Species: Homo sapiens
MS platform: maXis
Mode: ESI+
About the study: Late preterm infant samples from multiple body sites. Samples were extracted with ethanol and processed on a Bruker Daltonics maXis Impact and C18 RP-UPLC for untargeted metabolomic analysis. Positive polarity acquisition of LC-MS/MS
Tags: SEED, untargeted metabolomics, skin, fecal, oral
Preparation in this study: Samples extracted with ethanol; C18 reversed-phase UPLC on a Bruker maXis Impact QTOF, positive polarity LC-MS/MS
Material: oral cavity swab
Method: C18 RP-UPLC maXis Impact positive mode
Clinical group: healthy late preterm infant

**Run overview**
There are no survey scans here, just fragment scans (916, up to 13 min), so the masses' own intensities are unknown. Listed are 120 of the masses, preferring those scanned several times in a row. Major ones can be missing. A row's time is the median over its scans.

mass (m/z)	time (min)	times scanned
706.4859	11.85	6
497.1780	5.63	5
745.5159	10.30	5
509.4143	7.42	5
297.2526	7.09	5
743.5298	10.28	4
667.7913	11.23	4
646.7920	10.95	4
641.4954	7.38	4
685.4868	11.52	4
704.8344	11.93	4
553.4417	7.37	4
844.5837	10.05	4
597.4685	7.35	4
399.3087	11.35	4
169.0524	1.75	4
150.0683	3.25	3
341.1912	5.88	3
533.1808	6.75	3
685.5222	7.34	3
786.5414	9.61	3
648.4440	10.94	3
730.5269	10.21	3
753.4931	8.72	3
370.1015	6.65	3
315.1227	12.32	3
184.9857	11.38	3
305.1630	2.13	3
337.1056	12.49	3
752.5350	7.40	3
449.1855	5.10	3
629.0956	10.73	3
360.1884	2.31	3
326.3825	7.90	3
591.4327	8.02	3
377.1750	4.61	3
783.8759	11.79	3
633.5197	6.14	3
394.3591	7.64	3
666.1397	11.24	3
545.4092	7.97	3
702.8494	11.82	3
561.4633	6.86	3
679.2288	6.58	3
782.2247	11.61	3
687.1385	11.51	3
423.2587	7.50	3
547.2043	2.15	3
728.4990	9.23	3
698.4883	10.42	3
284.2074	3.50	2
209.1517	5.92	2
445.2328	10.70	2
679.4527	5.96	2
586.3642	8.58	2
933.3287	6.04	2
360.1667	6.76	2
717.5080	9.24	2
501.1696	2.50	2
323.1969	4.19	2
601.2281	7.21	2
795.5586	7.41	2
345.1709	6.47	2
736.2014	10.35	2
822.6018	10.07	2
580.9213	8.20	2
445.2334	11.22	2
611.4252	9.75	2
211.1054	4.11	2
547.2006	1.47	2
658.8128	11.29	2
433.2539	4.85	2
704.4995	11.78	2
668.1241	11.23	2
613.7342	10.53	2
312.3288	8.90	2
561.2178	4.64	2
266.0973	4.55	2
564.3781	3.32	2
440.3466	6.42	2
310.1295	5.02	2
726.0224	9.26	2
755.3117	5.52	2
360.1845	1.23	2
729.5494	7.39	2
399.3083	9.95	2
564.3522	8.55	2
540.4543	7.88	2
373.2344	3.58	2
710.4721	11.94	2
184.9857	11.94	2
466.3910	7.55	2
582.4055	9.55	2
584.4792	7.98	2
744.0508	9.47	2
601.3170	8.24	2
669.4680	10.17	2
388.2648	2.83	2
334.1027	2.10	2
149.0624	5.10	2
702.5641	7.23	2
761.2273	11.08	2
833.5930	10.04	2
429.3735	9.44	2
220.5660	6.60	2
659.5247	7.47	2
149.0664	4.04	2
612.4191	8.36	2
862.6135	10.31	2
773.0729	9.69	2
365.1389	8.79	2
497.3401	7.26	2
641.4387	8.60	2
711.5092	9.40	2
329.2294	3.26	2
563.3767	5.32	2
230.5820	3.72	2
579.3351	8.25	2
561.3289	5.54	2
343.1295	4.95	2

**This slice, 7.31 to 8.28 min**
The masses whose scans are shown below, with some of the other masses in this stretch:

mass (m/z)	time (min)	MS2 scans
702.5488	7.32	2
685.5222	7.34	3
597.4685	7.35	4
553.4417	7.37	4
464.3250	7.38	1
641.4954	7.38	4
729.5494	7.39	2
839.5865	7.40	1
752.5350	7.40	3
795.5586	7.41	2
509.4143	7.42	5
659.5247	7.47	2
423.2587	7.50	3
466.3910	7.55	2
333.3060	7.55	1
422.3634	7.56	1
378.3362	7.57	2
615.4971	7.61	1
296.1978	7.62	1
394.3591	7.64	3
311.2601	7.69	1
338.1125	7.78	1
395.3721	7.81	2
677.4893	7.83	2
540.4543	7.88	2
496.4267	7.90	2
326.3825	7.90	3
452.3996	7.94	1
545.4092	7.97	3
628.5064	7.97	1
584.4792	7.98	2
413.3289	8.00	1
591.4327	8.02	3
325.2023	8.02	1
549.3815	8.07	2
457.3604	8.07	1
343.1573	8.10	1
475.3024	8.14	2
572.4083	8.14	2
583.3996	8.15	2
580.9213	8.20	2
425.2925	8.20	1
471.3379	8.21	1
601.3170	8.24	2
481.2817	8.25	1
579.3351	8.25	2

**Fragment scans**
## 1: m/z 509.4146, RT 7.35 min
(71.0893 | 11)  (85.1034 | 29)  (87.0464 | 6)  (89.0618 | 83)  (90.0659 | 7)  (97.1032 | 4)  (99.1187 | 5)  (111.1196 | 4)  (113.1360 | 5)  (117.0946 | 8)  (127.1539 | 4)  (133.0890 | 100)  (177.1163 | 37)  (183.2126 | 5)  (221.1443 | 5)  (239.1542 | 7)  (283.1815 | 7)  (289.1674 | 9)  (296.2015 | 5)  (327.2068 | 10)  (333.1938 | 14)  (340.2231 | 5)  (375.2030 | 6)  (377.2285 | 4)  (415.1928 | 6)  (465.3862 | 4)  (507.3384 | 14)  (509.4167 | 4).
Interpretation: Low-mass fragments fit 99.1187 C7H15+, 89.0618 C4H9O2+. Possible markers: 89.0618 (polyethylene glycol unit). No confident formula. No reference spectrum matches.

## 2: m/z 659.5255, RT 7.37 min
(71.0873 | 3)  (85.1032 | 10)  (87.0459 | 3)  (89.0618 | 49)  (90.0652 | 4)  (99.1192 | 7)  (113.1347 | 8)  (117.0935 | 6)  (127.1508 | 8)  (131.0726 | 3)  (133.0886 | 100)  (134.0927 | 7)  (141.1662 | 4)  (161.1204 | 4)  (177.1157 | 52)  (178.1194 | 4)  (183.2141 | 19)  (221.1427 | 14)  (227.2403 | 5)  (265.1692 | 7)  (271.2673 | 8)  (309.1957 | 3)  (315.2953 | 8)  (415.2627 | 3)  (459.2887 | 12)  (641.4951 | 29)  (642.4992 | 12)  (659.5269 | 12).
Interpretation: Ion formula probably C39H72NaO6+. This spectrum alone may not be enough to confirm it. Much of the strong signal is not assigned to this ion.

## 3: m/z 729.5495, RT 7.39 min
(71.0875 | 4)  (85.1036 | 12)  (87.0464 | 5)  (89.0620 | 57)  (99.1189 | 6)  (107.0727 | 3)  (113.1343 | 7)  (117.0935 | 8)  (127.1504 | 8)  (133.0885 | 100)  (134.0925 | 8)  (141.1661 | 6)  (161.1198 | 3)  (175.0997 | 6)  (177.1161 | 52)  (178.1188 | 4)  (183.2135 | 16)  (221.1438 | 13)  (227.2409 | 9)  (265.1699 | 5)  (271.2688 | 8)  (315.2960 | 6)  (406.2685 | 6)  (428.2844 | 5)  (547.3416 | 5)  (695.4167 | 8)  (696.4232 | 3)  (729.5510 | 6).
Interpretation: Low-mass fragments fit 113.1343 C8H17+, 99.1189 C7H15+. No confident formula. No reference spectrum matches.

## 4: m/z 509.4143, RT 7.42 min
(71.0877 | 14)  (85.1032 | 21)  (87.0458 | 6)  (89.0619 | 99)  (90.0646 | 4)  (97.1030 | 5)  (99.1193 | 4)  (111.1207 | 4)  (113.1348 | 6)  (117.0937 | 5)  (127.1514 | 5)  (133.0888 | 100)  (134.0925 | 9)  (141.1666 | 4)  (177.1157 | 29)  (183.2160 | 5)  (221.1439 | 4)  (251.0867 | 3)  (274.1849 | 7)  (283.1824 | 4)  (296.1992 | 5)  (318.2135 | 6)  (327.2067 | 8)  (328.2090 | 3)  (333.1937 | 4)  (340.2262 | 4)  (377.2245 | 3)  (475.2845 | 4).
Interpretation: Low-mass fragments fit 97.1030 C7H13+, 87.0458 C4H7O2+, 85.1032 C6H13+. No confident formula. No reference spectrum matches.

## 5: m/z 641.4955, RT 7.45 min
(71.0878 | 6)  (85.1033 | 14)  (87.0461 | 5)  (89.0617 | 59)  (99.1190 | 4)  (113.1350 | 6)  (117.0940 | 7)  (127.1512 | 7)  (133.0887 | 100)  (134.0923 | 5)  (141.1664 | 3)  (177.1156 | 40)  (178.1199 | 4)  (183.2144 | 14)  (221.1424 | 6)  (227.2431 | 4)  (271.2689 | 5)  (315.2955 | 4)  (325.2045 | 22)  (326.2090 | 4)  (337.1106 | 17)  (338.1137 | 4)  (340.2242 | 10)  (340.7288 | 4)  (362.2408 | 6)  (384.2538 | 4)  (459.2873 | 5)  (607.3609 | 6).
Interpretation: Low-mass fragments fit 89.0617 C4H9O2+, 87.0461 C4H7O2+. Possible markers: 89.0617 (polyethylene glycol unit). No confident formula. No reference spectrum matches.

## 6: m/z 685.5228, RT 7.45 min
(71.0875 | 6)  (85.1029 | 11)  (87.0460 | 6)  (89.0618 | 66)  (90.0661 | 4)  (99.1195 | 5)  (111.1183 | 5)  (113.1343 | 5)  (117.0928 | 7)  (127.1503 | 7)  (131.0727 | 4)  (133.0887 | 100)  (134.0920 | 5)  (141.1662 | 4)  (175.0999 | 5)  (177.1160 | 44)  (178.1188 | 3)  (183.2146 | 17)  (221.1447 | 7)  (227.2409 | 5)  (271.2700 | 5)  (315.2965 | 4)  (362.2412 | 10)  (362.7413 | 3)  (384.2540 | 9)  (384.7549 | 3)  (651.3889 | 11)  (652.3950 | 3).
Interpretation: Low-mass fragments fit 117.0928 C6H13O2+, 113.1343 C8H17+, 89.0618 C4H9O2+, 87.0460 C4H7O2+, 85.1029 C6H13+, 71.0875 C5H11+. Possible markers: 89.0618 (polyethylene glycol unit). No confident formula. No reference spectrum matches.

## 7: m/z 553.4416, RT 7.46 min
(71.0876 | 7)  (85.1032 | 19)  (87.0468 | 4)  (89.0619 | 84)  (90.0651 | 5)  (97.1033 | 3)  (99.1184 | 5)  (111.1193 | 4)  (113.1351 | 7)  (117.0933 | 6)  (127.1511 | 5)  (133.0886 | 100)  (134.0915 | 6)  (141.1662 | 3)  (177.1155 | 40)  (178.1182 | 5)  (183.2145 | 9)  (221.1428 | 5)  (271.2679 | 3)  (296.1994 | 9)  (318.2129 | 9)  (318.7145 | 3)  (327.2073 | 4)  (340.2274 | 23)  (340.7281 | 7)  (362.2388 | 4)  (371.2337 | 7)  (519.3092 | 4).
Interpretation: Ion formula probably C28H61N2O8+. This ion alone may not settle the call.
Peak assignments: m/z 296.1994 C20H26NO+; m/z 99.1184 C7H15+; m/z 85.1032 C6H13+

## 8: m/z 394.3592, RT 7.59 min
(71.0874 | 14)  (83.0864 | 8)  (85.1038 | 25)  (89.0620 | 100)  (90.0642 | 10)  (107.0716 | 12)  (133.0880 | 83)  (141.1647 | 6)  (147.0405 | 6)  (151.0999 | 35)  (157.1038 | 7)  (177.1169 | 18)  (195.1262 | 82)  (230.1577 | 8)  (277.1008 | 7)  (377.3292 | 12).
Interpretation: Low-mass fragments fit 141.1647 C10H21+, 83.0864 C6H11+, 71.0874 C5H11+. No confident formula. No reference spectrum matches.

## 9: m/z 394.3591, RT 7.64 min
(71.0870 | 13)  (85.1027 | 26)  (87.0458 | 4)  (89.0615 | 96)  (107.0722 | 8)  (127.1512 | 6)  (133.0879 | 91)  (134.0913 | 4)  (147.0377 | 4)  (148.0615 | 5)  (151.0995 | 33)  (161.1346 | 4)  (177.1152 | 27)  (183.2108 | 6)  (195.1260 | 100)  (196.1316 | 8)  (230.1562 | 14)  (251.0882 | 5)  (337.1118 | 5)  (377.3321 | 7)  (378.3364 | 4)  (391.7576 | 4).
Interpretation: Low-mass fragments fit 89.0615 C4H9O2+, 85.1027 C6H13+, 71.0870 C5H11+. Possible markers: 89.0615 (polyethylene glycol unit). No confident formula. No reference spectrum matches.

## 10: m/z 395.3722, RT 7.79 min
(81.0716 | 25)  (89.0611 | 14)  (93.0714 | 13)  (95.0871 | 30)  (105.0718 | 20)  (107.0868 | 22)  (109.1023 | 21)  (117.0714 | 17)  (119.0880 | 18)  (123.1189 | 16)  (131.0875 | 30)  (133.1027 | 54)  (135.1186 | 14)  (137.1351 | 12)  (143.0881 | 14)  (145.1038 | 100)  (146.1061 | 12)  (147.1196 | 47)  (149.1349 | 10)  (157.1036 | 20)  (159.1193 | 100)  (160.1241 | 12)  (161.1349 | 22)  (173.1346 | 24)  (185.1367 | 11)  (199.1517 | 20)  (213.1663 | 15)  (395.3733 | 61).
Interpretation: Low-mass fragments fit 135.1186 C10H15+, 123.1189 C9H15+, 109.1023 C8H13+, 107.0868 C8H11+, 95.0871 C7H11+, 93.0714 C7H9+, 89.0611 C4H9O2+, 81.0716 C6H9+. No confident formula. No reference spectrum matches.

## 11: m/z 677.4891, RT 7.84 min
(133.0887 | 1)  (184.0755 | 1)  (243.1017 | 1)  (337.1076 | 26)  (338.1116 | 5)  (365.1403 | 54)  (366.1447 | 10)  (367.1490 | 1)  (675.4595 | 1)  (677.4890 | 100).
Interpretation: Ion formula probably C34H70NaO11+. This ion alone may not settle the call.

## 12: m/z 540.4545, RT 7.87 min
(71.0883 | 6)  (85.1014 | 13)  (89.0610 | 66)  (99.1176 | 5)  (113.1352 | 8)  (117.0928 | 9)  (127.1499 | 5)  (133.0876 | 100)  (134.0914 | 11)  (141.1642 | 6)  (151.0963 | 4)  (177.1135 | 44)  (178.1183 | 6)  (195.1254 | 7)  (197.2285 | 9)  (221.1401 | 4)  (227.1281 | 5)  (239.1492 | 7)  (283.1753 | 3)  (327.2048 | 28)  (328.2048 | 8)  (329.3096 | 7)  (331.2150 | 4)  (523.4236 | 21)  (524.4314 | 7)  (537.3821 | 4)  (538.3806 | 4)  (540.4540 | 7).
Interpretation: Ion formula probably C28H62NO8+. A better scan would help confirm this.
Peak assignments: m/z 540.4540 C28H62NO8+ precursor; m/z 523.4236 C28H59O8+ (loss of NH3); m/z 327.2048 C14H31O8+; m/z 239.1492 C10H23O6+; m/z 227.1281 C12H19O4+; m/z 197.2285 C14H29+; m/z 141.1642 C10H21+; m/z 127.1499 C9H19+; m/z 117.0928 C6H13O2+; m/z 99.1176 C7H15+; m/z 85.1014 C6H13+
Structure candidates for C28H58O8 [M+NH4]+, most likely first: CCCCCCCCCCCCCCOCCOCCOCCOCCOCCOCCOCCO (0.30); none of these (0.70)

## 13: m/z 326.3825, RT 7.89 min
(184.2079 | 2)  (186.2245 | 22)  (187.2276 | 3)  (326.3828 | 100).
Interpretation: The ion is C22H48N+. A better scan would help confirm this.

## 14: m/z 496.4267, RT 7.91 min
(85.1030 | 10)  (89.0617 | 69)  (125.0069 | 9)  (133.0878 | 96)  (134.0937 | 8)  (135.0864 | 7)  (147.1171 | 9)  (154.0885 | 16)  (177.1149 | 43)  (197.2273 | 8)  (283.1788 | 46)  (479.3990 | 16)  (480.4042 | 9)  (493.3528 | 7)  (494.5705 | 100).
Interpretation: Ion formula probably C26H58NO7+. A better scan would help confirm this.
Peak assignments: m/z 479.3990 C26H55O7+ (loss of NH3); m/z 283.1788 C12H27O7+; m/z 197.2273 C14H29+; m/z 147.1171 C11H15+; m/z 85.1030 C6H13+

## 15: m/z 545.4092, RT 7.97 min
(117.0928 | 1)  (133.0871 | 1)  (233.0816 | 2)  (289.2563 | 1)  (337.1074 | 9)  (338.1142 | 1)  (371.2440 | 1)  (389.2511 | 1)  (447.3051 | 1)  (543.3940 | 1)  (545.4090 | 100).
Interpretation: Ion formula probably C28H58NaO8+. This ion alone may not settle the call.

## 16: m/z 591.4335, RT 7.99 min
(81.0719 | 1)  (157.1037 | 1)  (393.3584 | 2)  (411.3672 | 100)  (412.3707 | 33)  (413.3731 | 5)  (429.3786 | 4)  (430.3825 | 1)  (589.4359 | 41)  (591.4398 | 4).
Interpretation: Ion formula probably C35H59O7+. A better scan would help confirm this.
Peak assignments: m/z 429.3786 C29H49O2+; m/z 411.3672 C29H47O+
Structure candidates for C35H58O7 [M+H]+, most likely first: CCC(CCC(C)C1CCC2C3C(=O)C=C4CC(OC5OC(CO)C(O)C(O)C5O)CCC4(C)C3CCC12C)C(C)C (0.18); none of these (0.82)

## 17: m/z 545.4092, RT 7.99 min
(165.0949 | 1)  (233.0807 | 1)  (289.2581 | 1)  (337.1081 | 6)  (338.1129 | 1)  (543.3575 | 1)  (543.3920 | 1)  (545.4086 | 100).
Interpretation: Ion formula probably C28H58NaO8+. This ion alone may not settle the call.

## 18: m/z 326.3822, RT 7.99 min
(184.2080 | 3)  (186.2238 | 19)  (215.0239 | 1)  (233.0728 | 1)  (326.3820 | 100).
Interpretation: Tentatively Didecyl-dimethylammonium, CCCCCCCCCC[N+](C)(C)CCCCCCCCCC or a related isomer (C22H48N, [M]+).
Peak assignments: m/z 326.3820 C22H48N+ precursor; m/z 186.2238 C12H28N+; m/z 184.2080 C12H26N+

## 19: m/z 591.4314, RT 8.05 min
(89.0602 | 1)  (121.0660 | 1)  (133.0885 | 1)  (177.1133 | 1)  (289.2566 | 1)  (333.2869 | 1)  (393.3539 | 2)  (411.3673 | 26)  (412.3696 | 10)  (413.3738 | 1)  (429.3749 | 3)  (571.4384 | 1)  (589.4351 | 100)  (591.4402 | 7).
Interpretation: The ion is C35H59O7+. A better scan would help confirm this. Much of the strong signal is not assigned to this ion.

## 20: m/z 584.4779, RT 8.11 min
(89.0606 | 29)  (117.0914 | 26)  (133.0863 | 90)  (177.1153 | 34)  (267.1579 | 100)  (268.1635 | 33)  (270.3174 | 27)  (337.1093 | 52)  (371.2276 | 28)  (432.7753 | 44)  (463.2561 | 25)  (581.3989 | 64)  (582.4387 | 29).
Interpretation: Ion formula probably C30H66NO9+. A better scan would help confirm this.
Peak assignments: m/z 371.2276 C16H35O9+; m/z 270.3174 C18H40N+; m/z 267.1579 C15H23O4+; m/z 133.0863 C6H13O3+; m/z 117.0914 C6H13O2+; m/z 89.0606 C4H9O2+

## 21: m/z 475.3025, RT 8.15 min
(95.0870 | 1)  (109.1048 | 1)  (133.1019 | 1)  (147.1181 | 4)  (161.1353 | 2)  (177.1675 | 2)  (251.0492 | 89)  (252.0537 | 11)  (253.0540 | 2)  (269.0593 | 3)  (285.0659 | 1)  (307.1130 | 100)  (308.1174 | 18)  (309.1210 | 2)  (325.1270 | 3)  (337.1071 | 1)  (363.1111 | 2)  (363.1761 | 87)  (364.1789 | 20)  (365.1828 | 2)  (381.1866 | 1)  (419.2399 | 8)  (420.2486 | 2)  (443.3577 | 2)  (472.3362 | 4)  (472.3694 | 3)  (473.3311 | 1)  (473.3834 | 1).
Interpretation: C28H44O4P+; most likely C28H43O4P as [M+H]+. No structure assigned.
Peak assignments: m/z 419.2399 C24H36O4P+ (loss of C4H8); m/z 363.1761 C20H28O4P+; m/z 307.1130 C16H20O4P+; m/z 147.1181 C11H15+

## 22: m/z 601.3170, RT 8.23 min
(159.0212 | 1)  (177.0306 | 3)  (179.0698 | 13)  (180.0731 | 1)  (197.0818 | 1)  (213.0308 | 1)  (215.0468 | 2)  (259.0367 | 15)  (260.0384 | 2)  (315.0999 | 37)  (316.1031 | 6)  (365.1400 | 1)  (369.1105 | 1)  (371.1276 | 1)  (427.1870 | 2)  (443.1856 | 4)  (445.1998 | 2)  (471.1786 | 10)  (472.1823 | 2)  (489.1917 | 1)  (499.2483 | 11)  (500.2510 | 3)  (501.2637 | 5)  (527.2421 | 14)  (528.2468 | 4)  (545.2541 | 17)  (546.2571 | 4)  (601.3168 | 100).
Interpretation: C28H51NaO10P+; most likely C28H51O10P as [M+Na]+. No structure assigned. A better scan would help confirm this.
Peak assignments: m/z 601.3168 C28H51NaO10P+ precursor; m/z 545.2541 C24H43NaO10P+ (loss of C4H8); m/z 527.2421 C24H41NaO9P+ (loss of C4H10O); m/z 471.1786 C20H33NaO9P+; m/z 427.1870 C19H33NaO7P+

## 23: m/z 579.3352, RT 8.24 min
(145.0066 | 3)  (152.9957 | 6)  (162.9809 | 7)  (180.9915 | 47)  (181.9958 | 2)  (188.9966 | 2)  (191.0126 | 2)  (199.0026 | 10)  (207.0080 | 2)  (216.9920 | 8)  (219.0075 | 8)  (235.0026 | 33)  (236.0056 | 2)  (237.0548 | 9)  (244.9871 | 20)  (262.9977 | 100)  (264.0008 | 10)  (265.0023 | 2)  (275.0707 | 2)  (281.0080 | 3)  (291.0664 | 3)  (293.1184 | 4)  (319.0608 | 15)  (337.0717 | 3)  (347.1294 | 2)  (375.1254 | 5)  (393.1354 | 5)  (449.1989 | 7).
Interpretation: Appears at about the same time as scan 22, and the two masses fit one molecule, C28H51O10P, as [M+Na]+ there and [M+H]+ here. So this ion is probably C28H52O10P+.

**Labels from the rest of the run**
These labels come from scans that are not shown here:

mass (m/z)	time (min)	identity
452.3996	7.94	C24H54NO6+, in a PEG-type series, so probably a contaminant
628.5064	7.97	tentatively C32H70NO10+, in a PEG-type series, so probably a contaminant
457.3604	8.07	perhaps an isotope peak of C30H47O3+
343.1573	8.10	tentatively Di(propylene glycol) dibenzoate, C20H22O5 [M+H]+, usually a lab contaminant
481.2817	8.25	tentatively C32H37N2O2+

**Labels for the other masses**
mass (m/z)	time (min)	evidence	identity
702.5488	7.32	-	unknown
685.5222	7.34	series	likely an ethoxylated polymer, one of a series with steps of C2H4O
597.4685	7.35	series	likely an ethoxylated polymer, one of a series with steps of C2H4O
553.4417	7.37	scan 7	tentatively C28H61N2O8+
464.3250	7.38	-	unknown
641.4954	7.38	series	likely an ethoxylated polymer, one of a series with steps of C2H4O
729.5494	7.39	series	likely an ethoxylated polymer, one of a series with steps of C2H4O
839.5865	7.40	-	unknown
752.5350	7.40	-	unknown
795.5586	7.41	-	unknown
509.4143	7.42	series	likely an ethoxylated polymer, one of a series with steps of C2H4O
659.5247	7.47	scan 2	tentatively C39H72NaO6+ (the spectrum may be mixed)
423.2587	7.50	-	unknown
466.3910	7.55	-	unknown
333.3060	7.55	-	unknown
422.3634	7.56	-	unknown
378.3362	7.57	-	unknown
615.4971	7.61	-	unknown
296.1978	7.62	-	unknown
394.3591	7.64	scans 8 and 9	unknown
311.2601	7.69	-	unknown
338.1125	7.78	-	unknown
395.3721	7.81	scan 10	unknown
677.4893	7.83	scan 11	tentatively C34H70NaO11+
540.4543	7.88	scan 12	tentatively C28H62NO8+, in a PEG-type series, so probably a contaminant
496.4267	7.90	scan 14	tentatively C26H58NO7+, in a PEG-type series, so probably a contaminant
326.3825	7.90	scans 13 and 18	tentatively Didecyl-dimethylammonium or an isomer, C22H48N [M]+, usually a lab contaminant
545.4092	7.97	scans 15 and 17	tentatively C28H58NaO8+
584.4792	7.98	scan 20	tentatively C30H66NO9+, in a PEG-type series, so probably a contaminant
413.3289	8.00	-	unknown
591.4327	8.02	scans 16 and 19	tentatively C35H59O7+
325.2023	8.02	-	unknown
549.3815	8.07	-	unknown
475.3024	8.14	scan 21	probably C28H43O4P [M+H]+
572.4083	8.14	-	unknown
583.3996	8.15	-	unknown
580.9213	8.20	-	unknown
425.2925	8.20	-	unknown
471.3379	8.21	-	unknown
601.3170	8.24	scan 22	probably C28H51O10P [M+Na]+
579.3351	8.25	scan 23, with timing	probably [M+H]+ of the molecule that gives 601.3170 (C28H51O10P)

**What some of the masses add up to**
- At 8.24 min, 2 masses probably come from one molecule, C28H51O10P: 601.3170 [M+Na]+ and 579.3351 [M+H]+.